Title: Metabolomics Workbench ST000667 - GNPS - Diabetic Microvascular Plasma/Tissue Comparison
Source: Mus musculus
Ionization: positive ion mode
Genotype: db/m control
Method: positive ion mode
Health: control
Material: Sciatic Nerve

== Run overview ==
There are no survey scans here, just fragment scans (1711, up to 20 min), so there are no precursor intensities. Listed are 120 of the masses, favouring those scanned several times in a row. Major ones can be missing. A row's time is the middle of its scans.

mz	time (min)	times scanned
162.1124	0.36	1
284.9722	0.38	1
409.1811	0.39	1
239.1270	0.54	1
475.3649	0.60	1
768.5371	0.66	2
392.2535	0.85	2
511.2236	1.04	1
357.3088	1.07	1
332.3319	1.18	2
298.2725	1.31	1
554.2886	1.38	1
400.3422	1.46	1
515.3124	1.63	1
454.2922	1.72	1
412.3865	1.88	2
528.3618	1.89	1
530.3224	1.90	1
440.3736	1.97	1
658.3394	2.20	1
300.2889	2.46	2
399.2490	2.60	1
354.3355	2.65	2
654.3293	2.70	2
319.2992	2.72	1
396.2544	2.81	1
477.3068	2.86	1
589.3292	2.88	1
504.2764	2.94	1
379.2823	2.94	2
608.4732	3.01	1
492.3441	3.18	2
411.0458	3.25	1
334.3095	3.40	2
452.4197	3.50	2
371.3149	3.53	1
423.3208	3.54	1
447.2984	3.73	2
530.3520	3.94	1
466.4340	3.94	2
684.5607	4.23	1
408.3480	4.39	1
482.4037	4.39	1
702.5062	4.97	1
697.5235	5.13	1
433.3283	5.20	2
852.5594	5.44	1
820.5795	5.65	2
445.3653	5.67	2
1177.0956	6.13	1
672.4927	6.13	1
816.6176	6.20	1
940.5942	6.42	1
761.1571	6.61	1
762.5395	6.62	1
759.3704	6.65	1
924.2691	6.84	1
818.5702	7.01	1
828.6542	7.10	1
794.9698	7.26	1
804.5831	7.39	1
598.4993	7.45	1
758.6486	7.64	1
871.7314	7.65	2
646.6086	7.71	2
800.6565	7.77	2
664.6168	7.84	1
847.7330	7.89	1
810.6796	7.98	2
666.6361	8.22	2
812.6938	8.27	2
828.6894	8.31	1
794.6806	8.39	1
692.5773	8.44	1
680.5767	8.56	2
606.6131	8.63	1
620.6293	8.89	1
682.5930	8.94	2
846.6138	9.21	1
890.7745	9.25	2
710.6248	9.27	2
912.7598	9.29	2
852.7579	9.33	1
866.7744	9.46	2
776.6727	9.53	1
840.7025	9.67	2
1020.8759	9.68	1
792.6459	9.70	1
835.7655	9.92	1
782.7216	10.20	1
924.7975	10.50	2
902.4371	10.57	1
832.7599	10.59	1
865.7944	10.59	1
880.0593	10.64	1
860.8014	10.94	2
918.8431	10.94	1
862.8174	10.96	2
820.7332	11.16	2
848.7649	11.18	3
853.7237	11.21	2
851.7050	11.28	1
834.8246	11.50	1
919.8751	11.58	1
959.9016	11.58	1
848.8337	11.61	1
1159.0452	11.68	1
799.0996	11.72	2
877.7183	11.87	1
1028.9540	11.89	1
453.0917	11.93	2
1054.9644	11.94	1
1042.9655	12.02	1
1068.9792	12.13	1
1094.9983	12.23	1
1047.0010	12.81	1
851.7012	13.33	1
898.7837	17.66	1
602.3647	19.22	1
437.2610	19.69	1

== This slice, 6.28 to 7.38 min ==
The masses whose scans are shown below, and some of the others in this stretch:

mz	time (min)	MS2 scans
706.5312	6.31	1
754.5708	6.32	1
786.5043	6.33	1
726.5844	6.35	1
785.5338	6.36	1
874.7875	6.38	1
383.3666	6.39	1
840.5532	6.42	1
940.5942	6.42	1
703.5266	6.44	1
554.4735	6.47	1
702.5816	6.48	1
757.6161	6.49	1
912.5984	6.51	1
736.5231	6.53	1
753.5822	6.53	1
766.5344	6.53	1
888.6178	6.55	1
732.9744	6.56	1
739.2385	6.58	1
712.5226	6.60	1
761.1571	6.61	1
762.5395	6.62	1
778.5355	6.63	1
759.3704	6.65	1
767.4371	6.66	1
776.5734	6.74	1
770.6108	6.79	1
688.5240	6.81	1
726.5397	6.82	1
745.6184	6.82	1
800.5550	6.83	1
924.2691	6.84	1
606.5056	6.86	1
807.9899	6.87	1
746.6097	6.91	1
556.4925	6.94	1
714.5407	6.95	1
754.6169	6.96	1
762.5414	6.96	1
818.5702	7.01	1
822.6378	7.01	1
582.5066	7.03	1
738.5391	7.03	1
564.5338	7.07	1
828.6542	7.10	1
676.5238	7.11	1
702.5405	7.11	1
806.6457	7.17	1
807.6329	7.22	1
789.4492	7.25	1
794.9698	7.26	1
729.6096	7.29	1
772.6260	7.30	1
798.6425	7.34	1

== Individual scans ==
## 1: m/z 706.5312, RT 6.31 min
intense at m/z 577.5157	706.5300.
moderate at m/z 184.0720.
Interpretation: Ranked ion formulas (unconfirmed): C38H77NO8P+ 0.16.

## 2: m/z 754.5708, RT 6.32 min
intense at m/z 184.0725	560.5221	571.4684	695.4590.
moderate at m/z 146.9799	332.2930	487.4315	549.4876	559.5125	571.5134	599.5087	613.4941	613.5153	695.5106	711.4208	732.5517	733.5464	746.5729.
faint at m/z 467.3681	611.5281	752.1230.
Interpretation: Tentative composition C43H81NO7P+.
Peak formulas, by exact mass:
  m/z 613.4941 C36H70O5P+
  m/z 549.4876 C35H65O4+
  m/z 467.3681 C28H52O3P+
  m/z 184.0725 C5H15NO4P+

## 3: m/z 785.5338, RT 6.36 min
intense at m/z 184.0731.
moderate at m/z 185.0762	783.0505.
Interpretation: Tentative composition C42H78N2O9P+.
Peak formulas, by exact mass:
  m/z 184.0731 C5H15NO4P+

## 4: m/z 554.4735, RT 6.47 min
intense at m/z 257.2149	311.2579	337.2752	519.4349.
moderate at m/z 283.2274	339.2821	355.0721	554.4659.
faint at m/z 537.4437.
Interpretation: Composition C33H64NO5+; not identified further. Class: Glycerolipids.
Peak formulas, by exact mass:
  m/z 337.2752 C21H37O3+
  m/z 311.2579 C19H35O3+
  m/z 283.2274 C17H31O3+
  m/z 257.2149 C18H27N+•

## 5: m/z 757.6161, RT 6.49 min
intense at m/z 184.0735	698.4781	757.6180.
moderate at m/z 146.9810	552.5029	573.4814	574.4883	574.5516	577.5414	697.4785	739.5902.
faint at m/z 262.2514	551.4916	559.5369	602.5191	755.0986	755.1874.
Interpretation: Composition C43H86N2O6P+; not identified further.

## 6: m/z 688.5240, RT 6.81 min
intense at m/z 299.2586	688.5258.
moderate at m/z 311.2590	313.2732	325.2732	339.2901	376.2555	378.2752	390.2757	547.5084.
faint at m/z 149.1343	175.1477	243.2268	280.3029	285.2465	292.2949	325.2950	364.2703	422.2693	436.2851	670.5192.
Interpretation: Ion C38H75NO7P+, likely [M+H]+ of C38H74NO7P; structure open.
Peak formulas, by exact mass:
  m/z 688.5258 C38H75NO7P+ (precursor)
  m/z 670.5192 C38H73NO6P+
  m/z 547.5084 C36H67O3+
  m/z 436.2851 C21H43NO6P+
  m/z 422.2693 C20H41NO6P+
  m/z 390.2757 C20H41NO4P+
  m/z 378.2752 C19H41NO4P+
  m/z 339.2901 C21H39O3+
  m/z 325.2732 C20H37O3+
  m/z 313.2732 C19H37O3+
  m/z 311.2590 C19H35O3+
  m/z 299.2586 C18H35O3+
  m/z 285.2465 C20H31N+•
  m/z 175.1477 C13H19+

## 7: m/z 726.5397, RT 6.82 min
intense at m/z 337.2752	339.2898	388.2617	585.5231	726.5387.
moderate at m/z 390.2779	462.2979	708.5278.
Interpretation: Ion C41H77NO7P+, likely [M+H]+ of C41H76NO7P; structure open.
Peak formulas, by exact mass:
  m/z 726.5387 C41H77NO7P+ (precursor)
  m/z 585.5231 C39H69O3+
  m/z 462.2979 C23H45NO6P+
  m/z 339.2898 C21H39O3+
  m/z 337.2752 C21H37O3+

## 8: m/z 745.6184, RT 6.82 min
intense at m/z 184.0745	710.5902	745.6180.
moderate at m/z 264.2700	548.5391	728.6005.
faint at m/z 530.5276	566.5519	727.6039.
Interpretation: Level 3: SM 37:1;O2 | C42H85N2O6P | [M+H]+.
Peak formulas, by exact mass:
  m/z 745.6180 C42H86N2O6P+ (precursor)
  m/z 728.6005 C42H83NO6P+
  m/z 710.5902 C42H81NO5P+
  m/z 566.5519 C36H72NO3+
  m/z 548.5391 C36H70NO2+
  m/z 530.5276 C36H68NO+
  m/z 264.2700 C18H34N+
  m/z 184.0745 C5H15NO4P+

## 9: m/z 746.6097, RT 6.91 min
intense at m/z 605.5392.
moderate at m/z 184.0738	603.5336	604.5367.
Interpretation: Ranked ion formulas (unconfirmed): C41H85N3O6P+ 0.08.

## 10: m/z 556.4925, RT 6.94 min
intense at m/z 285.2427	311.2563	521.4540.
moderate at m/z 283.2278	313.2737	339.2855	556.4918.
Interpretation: Level 3: DG 30:1 | C33H62O5 | [M+NH4]+.
Peak formulas, by exact mass:
  m/z 556.4918 C33H66NO5+ (precursor)
  m/z 521.4540 C33H61O4+
  m/z 313.2737 C19H37O3+
  m/z 285.2427 C17H33O3+
  m/z 283.2278 C17H31O3+

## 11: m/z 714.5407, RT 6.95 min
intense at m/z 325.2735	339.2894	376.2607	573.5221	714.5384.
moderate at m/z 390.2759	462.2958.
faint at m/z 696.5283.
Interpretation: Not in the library, but it fragments like PE O-34:2 offset by +12.0000 = +C. That gives C40H76NO7P ([M+H]+). The formula is firmer than the structure.
Peak formulas, by exact mass:
  m/z 714.5384 C40H77NO7P+ (precursor)
  m/z 390.2759 C20H41NO4P+
  m/z 376.2607 C19H39NO4P+
  m/z 339.2894 C21H39O3+
  m/z 325.2735 C20H37O3+

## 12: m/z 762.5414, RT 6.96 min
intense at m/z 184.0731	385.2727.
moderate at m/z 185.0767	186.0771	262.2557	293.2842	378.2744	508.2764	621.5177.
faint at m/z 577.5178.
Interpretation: Composition C44H77NO7P+; not identified further.
Peak formulas, by exact mass:
  m/z 577.5178 C37H69O4+
  m/z 293.2842 C20H37O+
  m/z 184.0731 C5H15NO4P+

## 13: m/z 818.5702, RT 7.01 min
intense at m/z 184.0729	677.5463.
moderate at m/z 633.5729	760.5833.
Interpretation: Composition C47H81NO8P+; not identified further. Class: Glycerophospholipids.
Peak formulas, by exact mass:
  m/z 184.0729 C5H15NO4P+

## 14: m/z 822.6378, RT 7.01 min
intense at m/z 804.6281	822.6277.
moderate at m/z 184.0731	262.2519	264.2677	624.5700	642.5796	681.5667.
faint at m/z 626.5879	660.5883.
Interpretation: Composition C48H88NO9+; not identified further. Class: Sphingolipids.
Peak formulas, by exact mass:
  m/z 681.5667 C41H77O7+
  m/z 626.5879 C42H76NO2+
  m/z 264.2677 C18H34N+
  m/z 262.2519 C18H32N+

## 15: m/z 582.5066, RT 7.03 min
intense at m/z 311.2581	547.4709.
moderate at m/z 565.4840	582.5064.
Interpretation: DG 16:1_16:1, C35H64O5, [M+NH4]+; diacylglycerol by its class-specific fragments.
Peak formulas, by exact mass:
  m/z 582.5064 C35H68NO5+ (precursor)
  m/z 565.4840 C35H65O5+
  m/z 547.4709 C35H63O4+
  m/z 311.2581 C19H35O3+

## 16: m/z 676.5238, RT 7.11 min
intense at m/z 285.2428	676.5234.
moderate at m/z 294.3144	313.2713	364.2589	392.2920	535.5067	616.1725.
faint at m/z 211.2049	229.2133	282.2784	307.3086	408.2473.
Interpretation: Ion C37H75NO7P+, likely [M+H]+ of C37H74NO7P; structure open.
Peak formulas, by exact mass:
  m/z 676.5234 C37H75NO7P+ (precursor)
  m/z 535.5067 C35H67O3+
  m/z 392.2920 C20H43NO4P+
  m/z 364.2589 C22H36O4+•
  m/z 294.3144 C20H40N+
  m/z 285.2428 C17H33O3+
  m/z 282.2784 C18H36NO+
  m/z 211.2049 C14H27O+

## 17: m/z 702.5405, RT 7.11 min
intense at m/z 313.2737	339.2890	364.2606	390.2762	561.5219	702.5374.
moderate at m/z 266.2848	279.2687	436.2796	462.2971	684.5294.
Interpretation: C39H76NO7P, [M+H]+: PE O-34:2 or an isomer (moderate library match).
Peak formulas, by exact mass:
  m/z 702.5374 C39H77NO7P+ (precursor)
  m/z 684.5294 C39H75NO6P+
  m/z 462.2971 C23H45NO6P+
  m/z 364.2606 C18H39NO4P+
  m/z 339.2890 C21H39O3+
  m/z 313.2737 C19H37O3+
  m/z 279.2687 C19H35O+
  m/z 266.2848 C18H36N+

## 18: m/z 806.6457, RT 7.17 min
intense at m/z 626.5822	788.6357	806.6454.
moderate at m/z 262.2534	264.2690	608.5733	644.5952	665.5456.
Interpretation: Ion C48H88NO8+, likely [M+H]+ of C48H87NO8; structure open.
Peak formulas, by exact mass:
  m/z 806.6454 C48H88NO8+ (precursor)
  m/z 788.6357 C48H86NO7+
  m/z 264.2690 C18H34N+
  m/z 262.2534 C18H32N+

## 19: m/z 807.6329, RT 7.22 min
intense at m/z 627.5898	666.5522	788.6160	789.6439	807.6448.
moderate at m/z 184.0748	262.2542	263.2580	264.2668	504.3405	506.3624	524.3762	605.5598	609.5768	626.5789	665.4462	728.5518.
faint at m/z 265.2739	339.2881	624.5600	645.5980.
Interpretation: Composition C45H89N2NaO6P+; not identified further. This scan alone may not settle the call.
Peak formulas, by exact mass:
  m/z 807.6448 C45H89N2NaO6P+ (precursor)
  m/z 504.3405 C24H52NNaO6P+
  m/z 264.2668 C16H35NNa+
  m/z 262.2542 C18H32N+

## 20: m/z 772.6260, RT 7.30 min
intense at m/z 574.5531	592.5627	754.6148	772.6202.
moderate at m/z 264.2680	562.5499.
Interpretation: Composition C44H86NO9+; not identified further.

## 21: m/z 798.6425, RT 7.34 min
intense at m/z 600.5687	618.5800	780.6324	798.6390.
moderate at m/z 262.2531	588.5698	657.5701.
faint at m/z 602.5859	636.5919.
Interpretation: Ion C46H88NO9+, likely [M+H]+ of C46H87NO9; structure open. Class: Sphingolipids.
Peak formulas, by exact mass:
  m/z 798.6390 C46H88NO9+ (precursor)
  m/z 780.6324 C46H86NO8+
  m/z 657.5701 C39H77O7+
  m/z 636.5919 C40H78NO4+
  m/z 618.5800 C40H76NO3+
  m/z 602.5859 C40H76NO2+
  m/z 588.5698 C39H74NO2+
  m/z 262.2531 C18H32N+

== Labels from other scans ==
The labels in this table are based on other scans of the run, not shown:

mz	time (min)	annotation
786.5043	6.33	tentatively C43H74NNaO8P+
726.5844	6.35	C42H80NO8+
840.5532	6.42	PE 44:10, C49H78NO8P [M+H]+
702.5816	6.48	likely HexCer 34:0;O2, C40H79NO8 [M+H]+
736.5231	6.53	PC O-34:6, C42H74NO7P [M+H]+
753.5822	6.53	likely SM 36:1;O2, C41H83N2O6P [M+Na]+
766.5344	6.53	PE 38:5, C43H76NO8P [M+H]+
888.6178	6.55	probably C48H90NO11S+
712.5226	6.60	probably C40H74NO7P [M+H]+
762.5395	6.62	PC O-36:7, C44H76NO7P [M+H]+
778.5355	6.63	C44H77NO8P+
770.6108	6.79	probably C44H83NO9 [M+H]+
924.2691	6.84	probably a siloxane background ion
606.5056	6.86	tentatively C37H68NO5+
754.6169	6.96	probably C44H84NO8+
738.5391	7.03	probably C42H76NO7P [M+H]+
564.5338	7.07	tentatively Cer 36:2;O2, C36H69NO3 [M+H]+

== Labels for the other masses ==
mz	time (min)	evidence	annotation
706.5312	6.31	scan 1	not assigned
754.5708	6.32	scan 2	tentatively C43H81NO7P+
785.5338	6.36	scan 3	tentatively C42H78N2O9P+
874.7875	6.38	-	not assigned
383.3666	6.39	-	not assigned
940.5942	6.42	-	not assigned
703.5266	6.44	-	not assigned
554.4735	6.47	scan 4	C33H64NO5+
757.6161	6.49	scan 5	probably C43H86N2O6P+
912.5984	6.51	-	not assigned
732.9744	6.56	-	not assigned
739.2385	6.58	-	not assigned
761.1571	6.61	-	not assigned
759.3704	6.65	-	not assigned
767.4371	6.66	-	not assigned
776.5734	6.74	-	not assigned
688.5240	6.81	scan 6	probably C38H74NO7P [M+H]+
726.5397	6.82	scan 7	probably C41H76NO7P [M+H]+
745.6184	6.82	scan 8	SM 37:1;O2, C42H85N2O6P [M+H]+
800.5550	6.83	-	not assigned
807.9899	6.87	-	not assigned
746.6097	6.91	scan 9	not assigned
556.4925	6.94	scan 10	DG 30:1, C33H62O5 [M+NH4]+
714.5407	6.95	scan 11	probably C40H76NO7P [M+H]+
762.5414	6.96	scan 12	C44H77NO7P+
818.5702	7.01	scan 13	C47H81NO8P+
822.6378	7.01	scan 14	C48H88NO9+
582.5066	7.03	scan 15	DG 16:1_16:1, C35H64O5 [M+NH4]+
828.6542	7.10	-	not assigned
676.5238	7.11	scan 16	probably C37H74NO7P [M+H]+
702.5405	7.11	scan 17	tentatively PE O-34:2 or an isomer, C39H76NO7P [M+H]+
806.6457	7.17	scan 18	probably C48H87NO8 [M+H]+
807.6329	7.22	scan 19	probably C45H89N2NaO6P+
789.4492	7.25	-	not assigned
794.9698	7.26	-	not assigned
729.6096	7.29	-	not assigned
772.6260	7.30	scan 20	probably C44H86NO9+
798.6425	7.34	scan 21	probably C46H87NO9 [M+H]+